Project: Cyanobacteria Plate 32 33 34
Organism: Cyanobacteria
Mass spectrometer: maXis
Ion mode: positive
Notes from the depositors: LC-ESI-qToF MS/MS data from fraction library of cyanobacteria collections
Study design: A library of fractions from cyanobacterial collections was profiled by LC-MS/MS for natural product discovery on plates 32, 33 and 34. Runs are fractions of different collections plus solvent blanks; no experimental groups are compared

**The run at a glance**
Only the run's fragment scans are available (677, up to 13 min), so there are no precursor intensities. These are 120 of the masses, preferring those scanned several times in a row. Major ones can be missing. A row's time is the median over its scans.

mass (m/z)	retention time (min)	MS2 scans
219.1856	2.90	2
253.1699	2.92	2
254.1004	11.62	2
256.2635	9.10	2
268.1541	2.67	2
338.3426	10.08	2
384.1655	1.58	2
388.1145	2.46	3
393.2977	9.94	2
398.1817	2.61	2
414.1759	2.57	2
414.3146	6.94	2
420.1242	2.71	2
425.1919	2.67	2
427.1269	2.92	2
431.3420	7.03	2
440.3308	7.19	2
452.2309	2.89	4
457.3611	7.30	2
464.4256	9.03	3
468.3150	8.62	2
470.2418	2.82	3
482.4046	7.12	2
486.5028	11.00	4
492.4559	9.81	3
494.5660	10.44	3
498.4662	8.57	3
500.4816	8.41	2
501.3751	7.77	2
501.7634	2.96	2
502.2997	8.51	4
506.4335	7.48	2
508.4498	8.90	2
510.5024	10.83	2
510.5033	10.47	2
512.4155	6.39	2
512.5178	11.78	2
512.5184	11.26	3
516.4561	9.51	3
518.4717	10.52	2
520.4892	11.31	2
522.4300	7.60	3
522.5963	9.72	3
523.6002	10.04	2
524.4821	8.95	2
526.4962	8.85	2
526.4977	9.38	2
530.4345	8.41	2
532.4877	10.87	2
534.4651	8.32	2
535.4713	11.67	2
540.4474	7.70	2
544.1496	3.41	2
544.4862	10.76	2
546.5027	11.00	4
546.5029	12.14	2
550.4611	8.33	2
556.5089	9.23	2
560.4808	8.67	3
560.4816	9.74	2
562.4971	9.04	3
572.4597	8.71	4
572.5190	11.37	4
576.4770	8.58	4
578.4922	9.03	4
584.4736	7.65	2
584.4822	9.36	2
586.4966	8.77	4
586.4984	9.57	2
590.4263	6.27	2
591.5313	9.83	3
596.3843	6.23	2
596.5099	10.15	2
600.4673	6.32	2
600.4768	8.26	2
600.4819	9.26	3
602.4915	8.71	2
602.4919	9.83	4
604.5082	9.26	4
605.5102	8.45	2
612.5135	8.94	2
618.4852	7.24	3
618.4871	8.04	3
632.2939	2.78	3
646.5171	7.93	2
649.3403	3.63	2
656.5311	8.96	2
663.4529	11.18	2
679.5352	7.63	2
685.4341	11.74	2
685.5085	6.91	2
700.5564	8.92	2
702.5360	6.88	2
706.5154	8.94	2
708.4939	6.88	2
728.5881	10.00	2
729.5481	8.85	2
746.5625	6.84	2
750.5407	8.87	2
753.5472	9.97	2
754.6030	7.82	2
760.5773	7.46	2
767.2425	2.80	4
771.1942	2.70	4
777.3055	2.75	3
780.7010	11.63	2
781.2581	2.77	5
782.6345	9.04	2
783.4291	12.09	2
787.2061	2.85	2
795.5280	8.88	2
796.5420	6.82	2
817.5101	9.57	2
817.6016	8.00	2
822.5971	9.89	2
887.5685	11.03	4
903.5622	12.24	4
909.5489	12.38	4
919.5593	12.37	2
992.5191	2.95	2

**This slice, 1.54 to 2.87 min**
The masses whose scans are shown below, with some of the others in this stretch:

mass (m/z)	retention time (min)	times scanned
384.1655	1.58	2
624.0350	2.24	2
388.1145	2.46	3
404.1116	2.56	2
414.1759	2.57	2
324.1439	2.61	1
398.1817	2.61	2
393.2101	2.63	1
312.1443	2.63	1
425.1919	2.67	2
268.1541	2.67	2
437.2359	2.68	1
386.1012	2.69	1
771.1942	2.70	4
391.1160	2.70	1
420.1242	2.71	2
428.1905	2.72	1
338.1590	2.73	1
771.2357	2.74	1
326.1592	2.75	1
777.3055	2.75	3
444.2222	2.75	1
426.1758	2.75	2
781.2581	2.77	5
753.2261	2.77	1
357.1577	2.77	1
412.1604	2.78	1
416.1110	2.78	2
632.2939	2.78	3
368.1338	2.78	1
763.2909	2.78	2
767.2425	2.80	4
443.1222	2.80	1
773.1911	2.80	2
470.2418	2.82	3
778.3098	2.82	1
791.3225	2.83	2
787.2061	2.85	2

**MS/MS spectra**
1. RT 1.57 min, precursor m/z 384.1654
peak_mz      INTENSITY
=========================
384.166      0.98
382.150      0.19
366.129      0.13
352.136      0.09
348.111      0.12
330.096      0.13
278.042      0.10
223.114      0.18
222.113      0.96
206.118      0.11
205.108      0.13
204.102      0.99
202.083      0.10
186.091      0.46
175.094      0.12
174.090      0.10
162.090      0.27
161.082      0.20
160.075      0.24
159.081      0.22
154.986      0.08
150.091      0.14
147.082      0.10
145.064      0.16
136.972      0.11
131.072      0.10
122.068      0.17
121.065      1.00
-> Tentative composition C18H26NO8+. (p = 0.61).
Peak formulas, by exact mass: 121.065 = C8H9O+; 131.072 = C9H9N+•; 145.064 = C10H9O+; 150.091 = C9H12NO+; 159.081 = C11H11O+; 160.075 = C10H10NO+; 186.091 = C12H12NO+; 204.102 = C12H14NO2+; 206.118 = C12H16NO2+; 222.113 = C12H16NO3+; 366.129 = C18H22O8+•; 384.166 = C18H26NO8+ precursor

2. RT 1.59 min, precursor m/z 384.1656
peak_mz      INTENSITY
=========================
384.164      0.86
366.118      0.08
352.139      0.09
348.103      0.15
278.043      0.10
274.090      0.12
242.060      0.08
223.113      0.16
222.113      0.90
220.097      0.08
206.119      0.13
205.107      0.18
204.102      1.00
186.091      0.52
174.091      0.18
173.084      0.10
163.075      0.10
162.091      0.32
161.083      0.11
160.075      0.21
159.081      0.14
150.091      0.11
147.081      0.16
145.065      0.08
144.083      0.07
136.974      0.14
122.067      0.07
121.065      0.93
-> Tentative composition C18H26NO8+. (p = 0.61).
Peak formulas, by exact mass: 121.065 = C8H9O+; 145.065 = C10H9O+; 147.081 = C10H11O+; 150.091 = C9H12NO+; 159.081 = C11H11O+; 160.075 = C10H10NO+; 161.083 = C10H11NO+•; 162.091 = C10H12NO+; 163.075 = C10H11O2+; 173.084 = C11H11NO+•; 174.091 = C11H12NO+; 186.091 = C12H12NO+; 204.102 = C12H14NO2+; 220.097 = C12H14NO3+; 222.113 = C12H16NO3+; 274.090 = C11H16NO7+; 352.139 = C17H22NO7+ loss of CH4O; 384.164 = C18H26NO8+ precursor

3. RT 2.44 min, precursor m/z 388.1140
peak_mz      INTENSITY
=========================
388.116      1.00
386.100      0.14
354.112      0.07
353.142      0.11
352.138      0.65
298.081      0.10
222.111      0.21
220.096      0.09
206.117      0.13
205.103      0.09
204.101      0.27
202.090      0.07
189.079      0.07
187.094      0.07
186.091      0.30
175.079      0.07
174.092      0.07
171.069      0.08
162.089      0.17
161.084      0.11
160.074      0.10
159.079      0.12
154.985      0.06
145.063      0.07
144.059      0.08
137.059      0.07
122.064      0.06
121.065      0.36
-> [M+H]+ of C17H22ClNO7; a weak lead is Dragocin B, COc1ccc(C2OCC3(Cl)OC(OC4C(O)CNC24)C(O)C3O)cc1 or something close to it. (p = 0.51).
Peak formulas, by exact mass: 121.065 = C8H9O+; 137.059 = C8H9O2+; 161.084 = C10H11NO+•; 174.092 = C11H12NO+; 186.091 = C12H12NO+; 189.079 = C11H11NO2+•; 204.101 = C12H14NO2+; 206.117 = C12H16NO2+; 220.096 = C12H14NO3+; 222.111 = C12H16NO3+; 352.138 = C17H22NO7+ loss of HCl; 388.116 = C17H23ClNO7+ precursor
Ranked candidates for C17H22ClNO7 [M+H]+: Dragocin B, COc1ccc(C2OCC3(Cl)OC(OC4C(O)CNC24)C(O)C3O)cc1: 0.37; other: 0.63

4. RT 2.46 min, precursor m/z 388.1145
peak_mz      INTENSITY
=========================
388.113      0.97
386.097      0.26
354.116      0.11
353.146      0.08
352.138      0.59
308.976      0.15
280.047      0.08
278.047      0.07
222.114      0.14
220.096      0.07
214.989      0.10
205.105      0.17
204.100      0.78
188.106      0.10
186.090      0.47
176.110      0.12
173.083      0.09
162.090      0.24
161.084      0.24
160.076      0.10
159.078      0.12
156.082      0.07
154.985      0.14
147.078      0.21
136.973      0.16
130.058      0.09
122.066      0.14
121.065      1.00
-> [M+H]+ of C17H22ClNO7; a weak lead is Dragocin B, COc1ccc(C2OCC3(Cl)OC(OC4C(O)CNC24)C(O)C3O)cc1 or something close to it. (p = 0.51).
Peak formulas, by exact mass: 121.065 = C8H9O+; 160.076 = C10H10NO+; 161.084 = C10H11NO+•; 162.090 = C10H12NO+; 186.090 = C12H12NO+; 188.106 = C12H14NO+; 220.096 = C12H14NO3+; 352.138 = C17H22NO7+ loss of HCl; 388.113 = C17H23ClNO7+ precursor
Ranked candidates for C17H22ClNO7 [M+H]+: Dragocin B, COc1ccc(C2OCC3(Cl)OC(OC4C(O)CNC24)C(O)C3O)cc1: 0.37; other: 0.63

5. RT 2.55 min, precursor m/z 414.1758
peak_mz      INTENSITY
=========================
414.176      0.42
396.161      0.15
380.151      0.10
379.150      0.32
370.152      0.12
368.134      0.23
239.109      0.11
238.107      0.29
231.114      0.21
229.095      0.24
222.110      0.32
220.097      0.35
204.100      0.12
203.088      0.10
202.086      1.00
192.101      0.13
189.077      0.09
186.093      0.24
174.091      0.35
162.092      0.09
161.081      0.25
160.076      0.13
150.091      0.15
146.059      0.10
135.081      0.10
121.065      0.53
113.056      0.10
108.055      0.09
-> Losses from the precursor: C2H6O to 368.134. Fragments with one fitting formula: 135.081 C9H11O+, 121.065 C8H9O+, 108.055 C5H6N3+. Formula: undetermined. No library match.

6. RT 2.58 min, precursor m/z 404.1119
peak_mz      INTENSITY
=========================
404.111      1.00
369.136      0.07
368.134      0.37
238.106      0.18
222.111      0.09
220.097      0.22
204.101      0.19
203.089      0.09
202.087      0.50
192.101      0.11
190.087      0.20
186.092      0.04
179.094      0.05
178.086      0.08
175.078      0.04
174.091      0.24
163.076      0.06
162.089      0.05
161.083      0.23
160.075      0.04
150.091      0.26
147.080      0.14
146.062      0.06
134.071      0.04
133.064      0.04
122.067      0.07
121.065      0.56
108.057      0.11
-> Losses from the precursor: HCl to 368.134. Fragments with one fitting formula: 121.065 C8H9O+. Formula: undetermined. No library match.

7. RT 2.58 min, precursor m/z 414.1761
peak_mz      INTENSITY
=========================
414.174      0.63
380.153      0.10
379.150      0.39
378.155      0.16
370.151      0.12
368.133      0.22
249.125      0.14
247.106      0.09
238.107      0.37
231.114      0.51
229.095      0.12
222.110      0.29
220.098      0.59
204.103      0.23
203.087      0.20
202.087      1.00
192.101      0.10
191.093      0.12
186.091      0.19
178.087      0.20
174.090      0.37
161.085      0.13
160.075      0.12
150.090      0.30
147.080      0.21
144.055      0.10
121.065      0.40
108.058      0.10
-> Losses from the precursor: 2 H2O to 378.155, C2H6O to 368.133. Formula: undetermined. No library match.

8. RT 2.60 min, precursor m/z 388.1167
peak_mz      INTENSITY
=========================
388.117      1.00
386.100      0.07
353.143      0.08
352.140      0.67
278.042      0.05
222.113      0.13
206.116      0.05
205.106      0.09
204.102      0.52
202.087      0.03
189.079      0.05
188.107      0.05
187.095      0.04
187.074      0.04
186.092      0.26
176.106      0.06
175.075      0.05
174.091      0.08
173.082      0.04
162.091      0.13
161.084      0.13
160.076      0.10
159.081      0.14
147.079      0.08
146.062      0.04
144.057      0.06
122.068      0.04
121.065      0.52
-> [M+H]+ of C17H22ClNO7; a weak lead is Dragocin B, COc1ccc(C2OCC3(Cl)OC(OC4C(O)CNC24)C(O)C3O)cc1 or something close to it. (p = 0.51).
Peak formulas, by exact mass: 121.065 = C8H9O+; 144.057 = C7H11ClN+; 159.081 = C11H11O+; 160.076 = C10H10NO+; 161.084 = C10H11NO+•; 162.091 = C10H12NO+; 174.091 = C11H12NO+; 175.075 = C11H11O2+; 176.106 = C11H14NO+; 186.092 = C12H12NO+; 187.074 = C12H11O2+; 188.107 = C12H14NO+; 202.087 = C12H12NO2+; 204.102 = C12H14NO2+; 206.116 = C12H16NO2+; 222.113 = C12H16NO3+; 278.042 = C10H13ClNO6+; 352.140 = C17H22NO7+ loss of HCl; 388.117 = C17H23ClNO7+ precursor
Ranked candidates for C17H22ClNO7 [M+H]+: Dragocin B, COc1ccc(C2OCC3(Cl)OC(OC4C(O)CNC24)C(O)C3O)cc1: 0.37; other: 0.63

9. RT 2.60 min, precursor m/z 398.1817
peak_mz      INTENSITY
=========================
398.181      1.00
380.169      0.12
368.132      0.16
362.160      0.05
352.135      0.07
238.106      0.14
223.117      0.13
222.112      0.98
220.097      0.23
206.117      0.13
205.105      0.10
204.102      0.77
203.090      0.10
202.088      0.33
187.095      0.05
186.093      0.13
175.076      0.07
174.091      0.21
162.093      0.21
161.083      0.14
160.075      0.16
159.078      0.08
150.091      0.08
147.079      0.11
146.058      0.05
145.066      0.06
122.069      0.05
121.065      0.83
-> Losses from the precursor: H2O to 380.169. Fragments with one fitting formula: 121.065 C8H9O+. Formula: undetermined. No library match.

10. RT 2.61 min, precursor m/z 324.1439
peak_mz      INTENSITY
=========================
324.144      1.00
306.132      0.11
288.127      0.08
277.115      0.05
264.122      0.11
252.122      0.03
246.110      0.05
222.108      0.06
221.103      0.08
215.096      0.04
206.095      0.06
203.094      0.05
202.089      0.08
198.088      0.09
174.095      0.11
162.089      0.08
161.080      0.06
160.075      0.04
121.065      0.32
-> Tentative composition C16H22NO6+. This scan alone may not settle the call. (p = 0.79).
Peak formulas, by exact mass: 121.065 = C8H9O+; 160.075 = C10H10NO+; 198.088 = C10H14O4+•; 203.094 = C12H13NO2+•; 206.095 = C12H14O3+•; 221.103 = C9H17O6+; 252.122 = C13H18NO4+ loss of C3H4O2; 264.122 = C14H18NO4+ loss of C2H4O2; 306.132 = C16H20NO5+ loss of H2O; 324.144 = C16H22NO6+ precursor

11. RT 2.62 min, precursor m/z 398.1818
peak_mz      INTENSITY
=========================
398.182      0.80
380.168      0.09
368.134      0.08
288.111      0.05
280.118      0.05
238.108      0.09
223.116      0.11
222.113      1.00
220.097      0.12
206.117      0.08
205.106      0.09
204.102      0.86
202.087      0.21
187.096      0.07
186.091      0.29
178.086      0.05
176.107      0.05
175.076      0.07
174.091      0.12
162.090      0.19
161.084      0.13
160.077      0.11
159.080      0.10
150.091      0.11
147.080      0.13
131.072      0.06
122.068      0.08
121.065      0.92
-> The ion is best explained as C19H28NO8+.
Peak formulas, by exact mass: 121.065 = C8H9O+; 147.080 = C10H11O+; 150.091 = C9H12NO+; 159.080 = C11H11O+; 161.084 = C10H11NO+•; 162.090 = C10H12NO+; 174.091 = C11H12NO+; 175.076 = C11H11O2+; 176.107 = C11H14NO+; 178.086 = C10H12NO2+; 186.091 = C12H12NO+; 202.087 = C12H12NO2+; 204.102 = C12H14NO2+; 206.117 = C12H16NO2+; 220.097 = C12H14NO3+; 222.113 = C12H16NO3+; 238.108 = C12H16NO4+; 280.118 = C14H18NO5+; 368.134 = C17H22NO8+ loss of C2H6; 380.168 = C19H26NO7+ loss of H2O; 398.182 = C19H28NO8+ precursor

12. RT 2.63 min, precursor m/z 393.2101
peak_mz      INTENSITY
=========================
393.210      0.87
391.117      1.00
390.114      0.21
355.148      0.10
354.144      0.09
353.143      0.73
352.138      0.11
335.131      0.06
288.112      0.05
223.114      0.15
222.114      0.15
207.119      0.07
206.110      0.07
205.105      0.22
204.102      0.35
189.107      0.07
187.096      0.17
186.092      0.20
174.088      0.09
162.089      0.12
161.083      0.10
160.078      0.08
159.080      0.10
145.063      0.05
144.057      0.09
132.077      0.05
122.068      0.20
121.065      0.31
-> Ion formula C16H34NaO9+; adduct and structure open. This ion alone may not settle the call. Much of the strong signal is not assigned to this ion.

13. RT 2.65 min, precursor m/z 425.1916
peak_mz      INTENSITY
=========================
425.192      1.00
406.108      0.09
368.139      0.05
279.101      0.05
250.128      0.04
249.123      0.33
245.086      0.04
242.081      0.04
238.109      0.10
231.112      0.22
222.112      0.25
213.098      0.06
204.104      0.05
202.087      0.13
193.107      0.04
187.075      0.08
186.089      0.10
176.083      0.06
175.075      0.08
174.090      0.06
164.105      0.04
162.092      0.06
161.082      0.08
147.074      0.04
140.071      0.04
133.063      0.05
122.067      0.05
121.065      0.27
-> Losses from the precursor: C8H13NO5 to 222.112. Ranked ion formulas (unconfirmed): C20H29N2O8+, score 0.15. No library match.

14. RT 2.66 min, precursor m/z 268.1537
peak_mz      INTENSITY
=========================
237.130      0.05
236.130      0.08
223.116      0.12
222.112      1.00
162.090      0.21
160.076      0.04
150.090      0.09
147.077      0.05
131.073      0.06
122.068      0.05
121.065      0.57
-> Ion C14H22NO4+, likely [M+H]+ of C14H21NO4; structure open. (p = 0.72).
Peak formulas, by exact mass: 121.065 = C8H9O+; 162.090 = C10H12NO+; 222.112 = C12H16NO3+ loss of C2H6O; 236.130 = C13H18NO3+ loss of CH4O

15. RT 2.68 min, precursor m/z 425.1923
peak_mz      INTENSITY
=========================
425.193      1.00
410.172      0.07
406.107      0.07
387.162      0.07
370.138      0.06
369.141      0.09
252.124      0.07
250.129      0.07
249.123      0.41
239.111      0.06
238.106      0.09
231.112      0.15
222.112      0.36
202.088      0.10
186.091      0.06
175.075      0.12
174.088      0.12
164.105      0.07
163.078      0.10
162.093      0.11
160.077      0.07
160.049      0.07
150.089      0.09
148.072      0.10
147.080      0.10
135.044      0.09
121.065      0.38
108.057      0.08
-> Losses from the precursor: C8H13NO5 to 222.112. Fragments with one fitting formula: 121.065 C8H9O+. Formula: undetermined. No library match.

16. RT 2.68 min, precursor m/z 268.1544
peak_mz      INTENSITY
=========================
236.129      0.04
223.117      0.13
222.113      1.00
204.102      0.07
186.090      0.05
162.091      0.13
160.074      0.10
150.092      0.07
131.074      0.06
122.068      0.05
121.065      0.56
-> Ion C14H22NO4+, likely [M+H]+ of C14H21NO4; structure open. (p = 0.72).
Peak formulas, by exact mass: 121.065 = C8H9O+; 150.092 = C9H12NO+; 162.091 = C10H12NO+; 186.090 = C12H12NO+; 204.102 = C12H14NO2+; 222.113 = C12H16NO3+ loss of C2H6O; 236.129 = C13H18NO3+ loss of CH4O

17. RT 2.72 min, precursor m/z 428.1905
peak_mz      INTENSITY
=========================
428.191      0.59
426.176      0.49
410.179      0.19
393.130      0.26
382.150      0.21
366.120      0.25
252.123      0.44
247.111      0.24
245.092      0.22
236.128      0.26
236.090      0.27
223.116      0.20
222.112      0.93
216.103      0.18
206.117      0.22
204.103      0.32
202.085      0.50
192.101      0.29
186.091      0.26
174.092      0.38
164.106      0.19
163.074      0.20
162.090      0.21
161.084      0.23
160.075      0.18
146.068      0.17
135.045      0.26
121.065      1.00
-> Losses from the precursor: H2O to 410.179, C2H6O to 382.150. Ranked ion formulas (unconfirmed): C20H30NO9+, score 0.84. Top candidate: [M+H]+ of C20H29NO9. If C20H30NO9+: fragment formulas: 410.179 C20H28NO8+, 382.150 C18H24NO8+, 366.120 C17H20NO8+, 252.123 C13H18NO4+, 247.111 C18H15O+, 236.128 C13H18NO3+, 236.090 C12H14NO4+, 222.112 C12H16NO3+, 216.103 C13H14NO2+, 206.117 C12H16NO2+, 202.085 C12H12NO2+, 192.101 C11H14NO2+, 186.091 C12H12NO+, 174.092 C11H12NO+, 160.075 C10H10NO+, 135.045 C8H7O2+, 121.065 C8H9O+. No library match.

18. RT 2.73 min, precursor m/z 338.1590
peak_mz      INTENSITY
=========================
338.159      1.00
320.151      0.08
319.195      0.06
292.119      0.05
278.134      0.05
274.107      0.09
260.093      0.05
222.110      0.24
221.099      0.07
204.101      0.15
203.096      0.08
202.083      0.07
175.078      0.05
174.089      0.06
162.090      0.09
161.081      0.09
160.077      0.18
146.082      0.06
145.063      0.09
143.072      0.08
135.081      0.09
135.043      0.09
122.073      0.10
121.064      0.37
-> Losses from the precursor: C8H13NO5 to 135.081. Fragments with one fitting formula: 135.081 C9H11O+. Formula: undetermined. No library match.

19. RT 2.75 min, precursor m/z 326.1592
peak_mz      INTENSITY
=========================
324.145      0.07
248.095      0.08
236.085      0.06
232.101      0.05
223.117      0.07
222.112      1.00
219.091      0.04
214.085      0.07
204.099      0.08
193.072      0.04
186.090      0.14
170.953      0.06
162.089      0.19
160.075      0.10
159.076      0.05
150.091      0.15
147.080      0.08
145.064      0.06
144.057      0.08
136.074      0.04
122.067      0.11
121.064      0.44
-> Ranked ion formulas (unconfirmed): C16H24NO6+, score 0.57. If C16H24NO6+: assigned ions: 222.112 C12H16NO3+, 214.085 C13H12NO2+, 160.075 C10H10NO+, 150.091 C9H12NO+, 147.080 C10H11O+, 145.064 C10H9O+, 121.064 C8H9O+. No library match.

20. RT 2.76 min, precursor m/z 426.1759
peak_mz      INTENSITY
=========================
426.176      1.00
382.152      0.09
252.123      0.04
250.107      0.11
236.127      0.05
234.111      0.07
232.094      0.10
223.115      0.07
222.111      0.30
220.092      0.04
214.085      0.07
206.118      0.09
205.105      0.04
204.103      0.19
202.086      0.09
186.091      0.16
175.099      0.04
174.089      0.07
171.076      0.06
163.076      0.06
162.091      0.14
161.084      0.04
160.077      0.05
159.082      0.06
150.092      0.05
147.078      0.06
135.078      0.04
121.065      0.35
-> Fragments with one fitting formula: 171.076 C7H11N2O3+, 150.092 C9H12NO+, 121.065 C8H9O+. Formula: undetermined. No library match.

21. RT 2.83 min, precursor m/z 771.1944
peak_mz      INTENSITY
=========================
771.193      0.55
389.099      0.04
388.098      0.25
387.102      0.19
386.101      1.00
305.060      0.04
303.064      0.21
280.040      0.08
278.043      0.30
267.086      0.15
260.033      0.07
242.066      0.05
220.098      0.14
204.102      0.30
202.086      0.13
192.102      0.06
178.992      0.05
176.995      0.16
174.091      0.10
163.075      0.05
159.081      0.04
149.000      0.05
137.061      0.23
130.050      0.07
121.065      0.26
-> Possibly a dimer of the ion at 386.101. Fragments with one fitting formula: 137.061 C8H9O2+, 130.050 C5H8NO3+, 121.065 C8H9O+. Formula: undetermined. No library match.

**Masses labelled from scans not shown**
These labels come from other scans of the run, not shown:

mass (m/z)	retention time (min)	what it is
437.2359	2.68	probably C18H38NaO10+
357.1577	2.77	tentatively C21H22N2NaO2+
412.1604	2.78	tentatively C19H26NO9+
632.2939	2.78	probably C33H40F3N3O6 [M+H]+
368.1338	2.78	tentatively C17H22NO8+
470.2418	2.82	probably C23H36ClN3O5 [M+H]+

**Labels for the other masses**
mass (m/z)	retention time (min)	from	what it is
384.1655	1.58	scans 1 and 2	tentatively C18H26NO8+
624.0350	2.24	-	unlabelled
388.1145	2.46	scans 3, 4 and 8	tentatively Dragocin B or an isomer, C17H22ClNO7 [M+H]+
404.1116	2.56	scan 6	unlabelled
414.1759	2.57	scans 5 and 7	unlabelled
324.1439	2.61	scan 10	tentatively C16H22NO6+
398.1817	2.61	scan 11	C19H28NO8+
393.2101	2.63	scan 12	probably C16H34NaO9+ (the spectrum may be mixed)
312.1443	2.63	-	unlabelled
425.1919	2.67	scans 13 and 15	unlabelled
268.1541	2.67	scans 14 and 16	probably C14H21NO4 [M+H]+
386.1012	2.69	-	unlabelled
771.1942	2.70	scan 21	unlabelled
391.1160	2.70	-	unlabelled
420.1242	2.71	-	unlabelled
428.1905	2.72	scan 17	unlabelled
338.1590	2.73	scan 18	unlabelled
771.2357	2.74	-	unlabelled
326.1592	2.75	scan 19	unlabelled
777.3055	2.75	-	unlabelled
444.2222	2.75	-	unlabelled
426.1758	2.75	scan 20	unlabelled
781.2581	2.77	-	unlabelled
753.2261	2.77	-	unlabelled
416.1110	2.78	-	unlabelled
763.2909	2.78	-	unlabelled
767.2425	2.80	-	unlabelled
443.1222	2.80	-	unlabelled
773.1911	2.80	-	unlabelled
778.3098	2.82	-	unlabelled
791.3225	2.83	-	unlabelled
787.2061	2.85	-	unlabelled